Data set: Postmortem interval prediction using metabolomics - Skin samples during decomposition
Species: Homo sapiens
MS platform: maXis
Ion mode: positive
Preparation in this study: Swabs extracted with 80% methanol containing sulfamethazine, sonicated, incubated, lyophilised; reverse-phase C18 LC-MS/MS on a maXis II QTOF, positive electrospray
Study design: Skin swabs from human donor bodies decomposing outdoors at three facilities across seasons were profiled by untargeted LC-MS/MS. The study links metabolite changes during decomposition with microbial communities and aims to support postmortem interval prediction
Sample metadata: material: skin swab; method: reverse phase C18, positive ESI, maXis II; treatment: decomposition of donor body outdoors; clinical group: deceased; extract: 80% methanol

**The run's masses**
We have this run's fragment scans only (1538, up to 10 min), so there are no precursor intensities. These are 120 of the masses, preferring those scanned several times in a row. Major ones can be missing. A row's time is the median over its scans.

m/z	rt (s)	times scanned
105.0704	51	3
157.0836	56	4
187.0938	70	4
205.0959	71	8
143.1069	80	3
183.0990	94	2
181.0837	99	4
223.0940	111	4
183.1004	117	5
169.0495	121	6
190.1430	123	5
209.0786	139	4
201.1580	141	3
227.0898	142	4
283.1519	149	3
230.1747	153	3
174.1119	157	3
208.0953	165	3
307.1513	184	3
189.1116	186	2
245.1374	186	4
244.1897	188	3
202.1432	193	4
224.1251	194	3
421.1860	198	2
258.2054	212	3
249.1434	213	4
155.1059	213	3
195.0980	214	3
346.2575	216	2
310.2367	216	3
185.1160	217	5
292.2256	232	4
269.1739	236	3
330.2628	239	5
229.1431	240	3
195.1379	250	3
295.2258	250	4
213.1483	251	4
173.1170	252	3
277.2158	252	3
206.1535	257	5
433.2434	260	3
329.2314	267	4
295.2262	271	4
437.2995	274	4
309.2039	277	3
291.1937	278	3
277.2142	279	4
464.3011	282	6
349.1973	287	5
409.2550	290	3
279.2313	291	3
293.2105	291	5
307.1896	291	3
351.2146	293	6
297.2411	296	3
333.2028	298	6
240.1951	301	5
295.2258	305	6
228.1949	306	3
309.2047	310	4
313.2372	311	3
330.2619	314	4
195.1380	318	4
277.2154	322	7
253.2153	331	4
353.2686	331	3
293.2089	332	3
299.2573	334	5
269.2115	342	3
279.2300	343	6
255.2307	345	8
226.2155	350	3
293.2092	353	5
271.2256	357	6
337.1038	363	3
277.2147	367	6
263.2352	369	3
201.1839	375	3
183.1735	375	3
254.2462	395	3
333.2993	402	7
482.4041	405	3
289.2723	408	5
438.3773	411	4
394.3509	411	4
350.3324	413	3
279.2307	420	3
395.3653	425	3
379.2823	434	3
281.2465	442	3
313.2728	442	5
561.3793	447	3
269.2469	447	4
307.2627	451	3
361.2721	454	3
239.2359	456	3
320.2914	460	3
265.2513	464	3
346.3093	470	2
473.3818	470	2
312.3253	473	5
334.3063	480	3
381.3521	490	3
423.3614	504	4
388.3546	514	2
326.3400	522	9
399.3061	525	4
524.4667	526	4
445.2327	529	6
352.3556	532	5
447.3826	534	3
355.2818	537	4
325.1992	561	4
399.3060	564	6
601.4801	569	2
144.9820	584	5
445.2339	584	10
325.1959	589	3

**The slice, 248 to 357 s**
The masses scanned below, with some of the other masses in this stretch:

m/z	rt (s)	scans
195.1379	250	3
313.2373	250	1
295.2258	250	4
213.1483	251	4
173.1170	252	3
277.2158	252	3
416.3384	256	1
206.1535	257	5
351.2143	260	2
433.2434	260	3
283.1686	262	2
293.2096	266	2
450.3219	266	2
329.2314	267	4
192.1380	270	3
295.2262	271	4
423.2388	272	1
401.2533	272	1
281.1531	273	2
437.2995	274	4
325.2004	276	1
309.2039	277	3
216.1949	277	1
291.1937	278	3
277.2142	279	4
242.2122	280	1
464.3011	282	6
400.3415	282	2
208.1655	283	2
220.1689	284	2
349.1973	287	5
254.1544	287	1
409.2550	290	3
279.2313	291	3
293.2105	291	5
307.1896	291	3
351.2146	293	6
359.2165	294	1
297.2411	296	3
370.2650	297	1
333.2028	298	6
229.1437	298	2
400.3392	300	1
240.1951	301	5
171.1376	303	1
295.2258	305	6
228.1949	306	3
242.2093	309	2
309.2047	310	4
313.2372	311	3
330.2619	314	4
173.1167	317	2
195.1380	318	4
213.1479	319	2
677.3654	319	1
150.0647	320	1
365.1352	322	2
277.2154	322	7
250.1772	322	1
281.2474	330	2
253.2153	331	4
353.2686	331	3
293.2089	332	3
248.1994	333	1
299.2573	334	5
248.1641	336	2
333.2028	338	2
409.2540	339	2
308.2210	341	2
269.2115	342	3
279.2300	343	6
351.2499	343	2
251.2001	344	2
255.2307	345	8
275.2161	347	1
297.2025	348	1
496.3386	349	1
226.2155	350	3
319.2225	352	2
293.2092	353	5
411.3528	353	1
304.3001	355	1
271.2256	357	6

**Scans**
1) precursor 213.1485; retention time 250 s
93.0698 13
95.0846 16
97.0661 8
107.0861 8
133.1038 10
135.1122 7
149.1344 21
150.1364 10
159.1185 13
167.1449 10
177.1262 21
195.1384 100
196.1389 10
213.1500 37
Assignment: Ion C12H21O3+, likely [M+H]+ of C12H20O3; structure open. (p = 0.94).
Assigned peaks:
- 213.1500 = C12H21O3+ precursor
- 195.1384 = C12H19O2+ (loss of H2O)
- 177.1262 = C12H17O+ (loss of 2 H2O)
- 167.1449 = C11H19O+ (loss of CH2O2)
- 159.1185 = C12H15+ (loss of 3 H2O)
- 107.0861 = C8H11+ (loss of C4H10O3)
- 97.0661 = C6H9O+ (loss of C6H12O2)
- 95.0846 = C7H11+ (loss of C5H10O3)
- 93.0698 = C7H9+ (loss of C5H12O3)

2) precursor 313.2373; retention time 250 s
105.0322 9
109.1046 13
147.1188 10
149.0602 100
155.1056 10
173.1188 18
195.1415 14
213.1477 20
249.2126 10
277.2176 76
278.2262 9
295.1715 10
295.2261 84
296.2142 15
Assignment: Ion formula C18H33O4+; adduct and structure open. (p = 1.00).
Assigned peaks:
- 295.2261 = C18H31O3+ (loss of H2O)
- 277.2176 = C18H29O2+ (loss of 2 H2O)
- 213.1477 = C12H21O3+ (loss of C6H12O)
- 173.1188 = C9H17O3+ (loss of C9H16O)
- 155.1056 = C9H15O2+ (loss of C9H18O2)
- 149.0602 = C9H9O2+
- 105.0322 = C7H5O+

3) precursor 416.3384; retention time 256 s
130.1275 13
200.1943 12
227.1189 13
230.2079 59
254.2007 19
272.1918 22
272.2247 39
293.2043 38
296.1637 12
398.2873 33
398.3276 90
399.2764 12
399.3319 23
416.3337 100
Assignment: Ion formula probably C23H46NO5+. A better scan would help confirm this.

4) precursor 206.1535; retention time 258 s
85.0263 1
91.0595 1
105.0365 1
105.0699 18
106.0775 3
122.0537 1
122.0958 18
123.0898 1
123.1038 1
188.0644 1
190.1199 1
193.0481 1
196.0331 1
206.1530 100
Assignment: Ion C13H20NO+, likely [M+H]+ of C13H19NO; structure open. A better scan would help confirm this. (p = 0.93).
Assigned peaks:
- 206.1530 = C13H20NO+ precursor
- 122.0958 = C8H12N+ (loss of C5H8O)
- 105.0699 = C8H9+ (loss of C5H11NO)
Chance of each structure for C13H19NO [M+H]+:
- N-(2-phenylethyl)pentanamide, CCCCC(=O)NCCc1ccccc1 0.17
- 3-methyl-n-(2-phenylethyl)butanamide, CC(C)CC(=O)NCCc1ccccc1 0.17
- 2-Methylbutyric acid 2-phenylethylamide, CCC(C)C(=O)NCCc1ccccc1 0.03
- none of these 0.63

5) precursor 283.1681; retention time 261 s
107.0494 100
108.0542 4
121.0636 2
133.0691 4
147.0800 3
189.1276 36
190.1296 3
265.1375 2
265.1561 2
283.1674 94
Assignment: Ion formula C19H23O2+; adduct and structure open. (p = 1.00).
Assigned peaks:
- 283.1674 = C19H23O2+ precursor
- 189.1276 = C13H17O+ (loss of C6H6O)
- 107.0494 = C7H7O+ (loss of C12H16O)
Chance of each structure for C19H24O3 [M+H-H2O]+:
- Centrolobol, Oc1ccc(CCCCC(O)CCc2ccc(O)cc2)cc1 0.10
- none of these 0.90

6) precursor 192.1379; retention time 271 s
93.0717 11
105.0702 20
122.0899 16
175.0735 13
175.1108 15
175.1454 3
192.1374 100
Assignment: Ion formula C12H18NO+; adduct and structure open. (p = 0.97).
Assigned peaks:
- 192.1374 = C12H18NO+ precursor
- 175.1108 = C12H15O+ (loss of NH3)
- 105.0702 = C8H9+ (loss of C4H9NO)
- 93.0717 = C7H9+ (loss of C5H9NO)

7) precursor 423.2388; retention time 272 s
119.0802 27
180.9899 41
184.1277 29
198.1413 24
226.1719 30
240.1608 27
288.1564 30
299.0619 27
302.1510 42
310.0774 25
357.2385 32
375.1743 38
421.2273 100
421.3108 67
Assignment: Low-mass fragments fit 119.0802 C4H11N2O2+.

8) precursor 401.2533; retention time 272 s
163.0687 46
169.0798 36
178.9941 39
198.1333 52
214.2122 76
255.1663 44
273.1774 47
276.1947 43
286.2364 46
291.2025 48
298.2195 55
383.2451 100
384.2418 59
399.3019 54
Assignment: Ion formula probably C21H37O7+. A better scan would help confirm this. Some main peaks are unassigned, so the spectrum may be mixed.

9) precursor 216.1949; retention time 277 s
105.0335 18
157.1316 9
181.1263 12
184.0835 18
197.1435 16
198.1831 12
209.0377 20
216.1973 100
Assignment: Ion formula probably C12H26NO2+. A better scan would help confirm this.

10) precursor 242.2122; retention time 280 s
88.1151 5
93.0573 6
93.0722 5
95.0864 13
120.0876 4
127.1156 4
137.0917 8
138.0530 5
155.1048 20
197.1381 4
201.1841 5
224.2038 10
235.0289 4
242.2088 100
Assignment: Ion formula probably C14H28NO2+.

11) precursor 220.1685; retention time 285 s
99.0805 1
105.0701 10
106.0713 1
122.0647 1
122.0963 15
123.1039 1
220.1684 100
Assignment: Ion C14H22NO+, likely [M+H]+ of C14H21NO; structure open. (p = 1.00). Likely class: Fatty Acyls.
Assigned peaks:
- 220.1684 = C14H22NO+ precursor
- 122.0963 = C8H12N+ (loss of C6H10O)
- 105.0701 = C8H9+ (loss of C6H13NO)
- 99.0805 = C6H11O+ (loss of C8H11N)
Chance of each structure for C14H21NO [M+H]+:
- 3-methyl-N-(2-phenylethyl)pentanamide, CCC(C)CC(=O)NCCc1ccccc1 0.13
- Phenylethylamide 219.2, CCCCCC(=O)NCCc1ccccc1 0.09
- none of these 0.78

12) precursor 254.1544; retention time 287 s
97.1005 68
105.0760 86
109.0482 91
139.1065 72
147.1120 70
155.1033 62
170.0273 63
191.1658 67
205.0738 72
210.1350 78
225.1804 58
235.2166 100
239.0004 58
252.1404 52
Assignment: Low-mass fragments fit 97.1005 C7H13+.

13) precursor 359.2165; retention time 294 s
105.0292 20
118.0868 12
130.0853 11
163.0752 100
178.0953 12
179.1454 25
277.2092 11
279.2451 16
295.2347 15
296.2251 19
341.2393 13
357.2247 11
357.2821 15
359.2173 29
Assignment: Low-mass fragments fit 118.0868 C5H12NO2+.

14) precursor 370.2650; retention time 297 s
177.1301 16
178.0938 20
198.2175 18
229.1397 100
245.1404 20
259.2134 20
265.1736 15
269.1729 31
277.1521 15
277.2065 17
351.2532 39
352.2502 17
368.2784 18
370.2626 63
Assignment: Ion formula probably C21H37O5+. What was isolated is the M+1 isotope of that ion.

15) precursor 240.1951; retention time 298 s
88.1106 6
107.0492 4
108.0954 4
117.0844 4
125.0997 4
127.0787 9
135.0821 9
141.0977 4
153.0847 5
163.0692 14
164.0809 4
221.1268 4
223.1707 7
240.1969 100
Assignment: Losses from the precursor: NH3 to 223.1707. Low-mass fragments fit 88.1106 C5H14N+.

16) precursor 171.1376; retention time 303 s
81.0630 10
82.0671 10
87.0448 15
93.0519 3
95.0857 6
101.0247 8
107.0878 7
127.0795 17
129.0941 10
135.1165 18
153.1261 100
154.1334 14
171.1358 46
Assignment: Ion C10H19O2+, likely [M+H]+ of C10H18O2; structure open. (p = 0.92). Likely class: Lactones.
Assigned peaks:
- 153.1261 = C10H17O+ (loss of H2O)
- 135.1165 = C10H15+ (loss of 2 H2O)
- 95.0857 = C7H11+ (loss of C3H8O2)
- 87.0448 = C4H7O2+ (loss of C6H12)

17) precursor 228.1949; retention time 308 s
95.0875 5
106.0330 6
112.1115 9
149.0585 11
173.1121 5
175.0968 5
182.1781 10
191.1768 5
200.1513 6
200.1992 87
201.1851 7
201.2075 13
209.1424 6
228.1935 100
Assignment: Ion formula C13H26NO2+; adduct and structure open. (p = 0.97).
Assigned peaks:
- 228.1935 = C13H26NO2+ precursor
- 201.1851 = C12H25O2+ (loss of HCN)
- 200.1992 = C12H26NO+ (loss of CO)
- 112.1115 = C7H14N+ (loss of C6H12O2)

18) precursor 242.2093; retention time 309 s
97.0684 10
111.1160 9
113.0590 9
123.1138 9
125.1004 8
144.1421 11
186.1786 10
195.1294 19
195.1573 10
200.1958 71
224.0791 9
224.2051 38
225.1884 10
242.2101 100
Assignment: Ion formula probably C14H28NO2+. Some main peaks are unassigned, so the spectrum may be mixed.

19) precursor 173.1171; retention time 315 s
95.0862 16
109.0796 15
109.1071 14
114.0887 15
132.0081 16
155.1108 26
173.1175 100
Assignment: Ion formula C9H17O3+; adduct and structure open. A better scan would help confirm this.

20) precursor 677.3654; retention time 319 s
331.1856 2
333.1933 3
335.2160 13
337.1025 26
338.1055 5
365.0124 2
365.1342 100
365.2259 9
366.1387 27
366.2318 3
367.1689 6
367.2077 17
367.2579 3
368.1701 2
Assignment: Formula candidates: C33H58O12P+ 0.09.

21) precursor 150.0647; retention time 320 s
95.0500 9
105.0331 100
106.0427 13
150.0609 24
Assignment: Ion C7H8N3O+, likely [M+H]+ of C7H7N3O; structure open.

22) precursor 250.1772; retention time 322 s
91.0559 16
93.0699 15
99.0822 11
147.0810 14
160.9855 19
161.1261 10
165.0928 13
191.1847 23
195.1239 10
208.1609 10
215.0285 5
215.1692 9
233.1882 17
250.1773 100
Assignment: Ion formula probably C13H25NNaO2+. This ion alone may not settle the call.

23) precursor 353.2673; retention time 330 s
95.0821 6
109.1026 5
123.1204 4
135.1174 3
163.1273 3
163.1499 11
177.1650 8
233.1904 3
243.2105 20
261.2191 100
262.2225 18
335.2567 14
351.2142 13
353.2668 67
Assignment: Ion C21H37O4+, likely [M+H]+ of C21H36O4; structure open. (p = 0.95).
Assigned peaks:
- 353.2668 = C21H37O4+ precursor
- 335.2567 = C21H35O3+ (loss of H2O)
- 261.2191 = C18H29O+ (loss of C3H8O3)
- 243.2105 = C18H27+
- 177.1650 = C13H21+ (loss of C8H16O4)
- 163.1499 = C12H19+ (loss of C9H18O4)
- 109.1026 = C8H13+

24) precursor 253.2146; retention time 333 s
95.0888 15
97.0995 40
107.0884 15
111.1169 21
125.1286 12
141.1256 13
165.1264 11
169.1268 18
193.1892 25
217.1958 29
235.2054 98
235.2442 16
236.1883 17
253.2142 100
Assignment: Ion formula C16H29O2+; adduct and structure open. (p = 0.91).
Assigned peaks:
- 253.2142 = C16H29O2+ precursor
- 235.2054 = C16H27O+ (loss of H2O)
- 217.1958 = C16H25+ (loss of 2 H2O)
- 165.1264 = C11H17O+ (loss of C5H12O)
- 111.1169 = C8H15+ (loss of C8H14O2)
- 97.0995 = C7H13+ (loss of C9H16O2)

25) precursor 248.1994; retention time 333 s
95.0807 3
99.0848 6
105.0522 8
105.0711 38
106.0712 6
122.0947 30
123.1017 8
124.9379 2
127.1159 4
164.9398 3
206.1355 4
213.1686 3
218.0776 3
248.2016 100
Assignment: Ion formula C16H26NO+; adduct and structure open. A better scan would help confirm this.

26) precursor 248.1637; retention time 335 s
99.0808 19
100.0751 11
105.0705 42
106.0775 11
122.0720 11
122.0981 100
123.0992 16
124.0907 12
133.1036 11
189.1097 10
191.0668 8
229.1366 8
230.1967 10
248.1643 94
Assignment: Ion C15H22NO2+, likely [M+H]+ of C15H21NO2; structure open. (p = 0.93).
Assigned peaks:
- 248.1643 = C15H22NO2+ precursor
- 122.0981 = C8H12N+ (loss of C7H10O2)
- 105.0705 = C8H9+ (loss of C7H13NO2)
- 100.0751 = C5H10NO+ (loss of C10H12O)
- 99.0808 = C6H11O+ (loss of C9H11NO)
Chance of each structure for C15H21NO2 [M+H]+:
- CC(=O)CCCCC(=O)NCCc1ccccc1 (in silico) 0.16
- none of these 0.84

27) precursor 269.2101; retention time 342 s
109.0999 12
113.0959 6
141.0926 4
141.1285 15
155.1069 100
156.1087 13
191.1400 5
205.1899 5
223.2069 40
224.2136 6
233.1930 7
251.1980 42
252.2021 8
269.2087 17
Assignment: Ion formula C16H29O3+; adduct and structure open. (p = 0.95).
Assigned peaks:
- 269.2087 = C16H29O3+ precursor
- 251.1980 = C16H27O2+ (loss of H2O)
- 223.2069 = C15H27O+ (loss of CH2O2)
- 155.1069 = C9H15O2+ (loss of C7H14O)
- 141.1285 = C9H17O+ (loss of C7H12O2)
- 141.0926 = C8H13O2+ (loss of C8H16O)
- 113.0959 = C7H13O+ (loss of C9H16O2)
- 109.0999 = C8H13+ (loss of C8H16O3)

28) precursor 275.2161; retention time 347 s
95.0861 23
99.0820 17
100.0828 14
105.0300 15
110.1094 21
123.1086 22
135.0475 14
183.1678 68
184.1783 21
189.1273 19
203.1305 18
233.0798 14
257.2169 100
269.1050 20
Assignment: Low-mass fragments fit 99.0820 C6H11O+.

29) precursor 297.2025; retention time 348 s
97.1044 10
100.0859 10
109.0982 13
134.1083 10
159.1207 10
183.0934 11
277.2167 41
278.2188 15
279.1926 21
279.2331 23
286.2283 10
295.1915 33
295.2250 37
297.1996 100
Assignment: Losses from the precursor: H2O to 279.1926.

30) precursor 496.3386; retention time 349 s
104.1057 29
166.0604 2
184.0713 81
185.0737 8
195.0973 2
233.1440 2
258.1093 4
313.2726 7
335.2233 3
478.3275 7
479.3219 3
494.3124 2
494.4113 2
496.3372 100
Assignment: Level 3: LPC 16:0 | C24H50NO7P | [M+H]+. The spectrum gives chain length, not branching or attachment site.
Assigned peaks:
- 496.3372 = C24H51NO7P+ precursor
- 478.3275 = C24H49NO6P+ (loss of H2O)
- 313.2726 = C19H37O3+ (loss of C5H14NO4P)
- 258.1093 = C8H21NO6P+
- 104.1057 = C5H14NO+

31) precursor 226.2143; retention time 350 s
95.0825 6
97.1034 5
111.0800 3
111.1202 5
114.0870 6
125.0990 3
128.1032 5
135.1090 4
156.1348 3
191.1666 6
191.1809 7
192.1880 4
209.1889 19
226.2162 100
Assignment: Ion formula probably C14H28NO+.

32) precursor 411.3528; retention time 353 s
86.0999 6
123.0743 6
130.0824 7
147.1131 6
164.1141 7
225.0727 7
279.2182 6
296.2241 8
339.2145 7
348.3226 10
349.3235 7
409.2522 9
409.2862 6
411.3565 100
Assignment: Ion formula probably C24H47N2O3+. A better scan would help confirm this.

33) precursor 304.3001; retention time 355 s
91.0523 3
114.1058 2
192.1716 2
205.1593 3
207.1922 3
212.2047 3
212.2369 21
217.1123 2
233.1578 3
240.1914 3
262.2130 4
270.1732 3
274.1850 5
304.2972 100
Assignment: Ion formula probably C21H38N+.

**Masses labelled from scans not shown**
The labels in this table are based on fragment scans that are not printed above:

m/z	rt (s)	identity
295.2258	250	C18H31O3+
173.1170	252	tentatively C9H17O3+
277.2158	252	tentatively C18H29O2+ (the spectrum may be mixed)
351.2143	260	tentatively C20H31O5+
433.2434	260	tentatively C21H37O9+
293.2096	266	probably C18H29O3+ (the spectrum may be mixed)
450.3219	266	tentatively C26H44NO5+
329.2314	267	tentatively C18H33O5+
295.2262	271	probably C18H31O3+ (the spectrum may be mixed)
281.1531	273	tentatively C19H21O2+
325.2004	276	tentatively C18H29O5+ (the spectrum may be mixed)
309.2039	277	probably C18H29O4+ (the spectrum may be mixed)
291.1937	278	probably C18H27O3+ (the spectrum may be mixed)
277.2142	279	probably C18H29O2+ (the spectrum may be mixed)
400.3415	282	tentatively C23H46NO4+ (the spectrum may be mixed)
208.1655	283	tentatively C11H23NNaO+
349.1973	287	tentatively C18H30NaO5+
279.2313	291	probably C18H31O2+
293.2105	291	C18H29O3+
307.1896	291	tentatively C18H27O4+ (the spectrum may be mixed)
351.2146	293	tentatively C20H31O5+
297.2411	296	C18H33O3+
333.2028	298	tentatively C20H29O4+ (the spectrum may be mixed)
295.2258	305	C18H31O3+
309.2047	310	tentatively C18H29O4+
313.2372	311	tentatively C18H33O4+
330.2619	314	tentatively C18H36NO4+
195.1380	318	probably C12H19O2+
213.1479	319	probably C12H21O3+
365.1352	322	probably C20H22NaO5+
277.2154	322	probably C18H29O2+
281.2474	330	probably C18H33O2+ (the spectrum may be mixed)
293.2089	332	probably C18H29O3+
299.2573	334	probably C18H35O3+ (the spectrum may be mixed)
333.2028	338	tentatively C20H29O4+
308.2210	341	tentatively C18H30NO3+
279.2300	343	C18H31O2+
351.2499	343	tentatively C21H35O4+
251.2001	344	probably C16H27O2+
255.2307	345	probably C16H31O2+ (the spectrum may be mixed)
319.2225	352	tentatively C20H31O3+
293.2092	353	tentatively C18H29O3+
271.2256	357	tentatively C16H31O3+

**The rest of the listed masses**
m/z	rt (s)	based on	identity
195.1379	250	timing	probably [M+H-H2O]+ of the molecule that gives 213.1483 (C12H20O3)
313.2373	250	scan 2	C18H33O4+
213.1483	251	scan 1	probably C12H20O3 [M+H]+
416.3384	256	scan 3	tentatively C23H46NO5+
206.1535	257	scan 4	probably C13H19NO [M+H]+
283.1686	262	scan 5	C19H23O2+
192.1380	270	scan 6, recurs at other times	C12H18NO+ (perhaps background, or a peak's tail)
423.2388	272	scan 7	unknown
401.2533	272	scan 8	tentatively C21H37O7+ (the spectrum may be mixed)
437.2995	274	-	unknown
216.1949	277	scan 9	tentatively C12H26NO2+
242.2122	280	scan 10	tentatively C14H28NO2+
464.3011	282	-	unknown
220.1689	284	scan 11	probably C14H21NO [M+H]+
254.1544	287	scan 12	unknown
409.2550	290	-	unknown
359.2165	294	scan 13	unknown
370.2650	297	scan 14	perhaps an isotope peak of C21H37O5+
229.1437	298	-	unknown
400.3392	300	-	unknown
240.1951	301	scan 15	unknown
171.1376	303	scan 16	probably C10H18O2 [M+H]+
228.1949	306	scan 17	C13H26NO2+
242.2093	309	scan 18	tentatively C14H28NO2+ (the spectrum may be mixed)
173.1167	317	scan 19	probably C9H17O3+
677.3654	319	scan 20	unknown
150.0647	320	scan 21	probably C7H7N3O [M+H]+
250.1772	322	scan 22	tentatively C13H25NNaO2+
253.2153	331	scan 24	C16H29O2+
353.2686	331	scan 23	probably C21H36O4 [M+H]+
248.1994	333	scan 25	probably C16H26NO+
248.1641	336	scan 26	probably C15H21NO2 [M+H]+
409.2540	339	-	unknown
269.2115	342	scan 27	C16H29O3+
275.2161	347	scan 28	unknown
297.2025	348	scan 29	unknown
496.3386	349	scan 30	LPC 16:0, C24H50NO7P [M+H]+
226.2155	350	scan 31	tentatively C14H28NO+
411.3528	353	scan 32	tentatively C24H47N2O3+
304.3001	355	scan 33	tentatively C21H38N+

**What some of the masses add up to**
- At 251 s, 2 masses probably come from one molecule, C12H20O3: 213.1483 [M+H]+ and 195.1379 [M+H-H2O]+.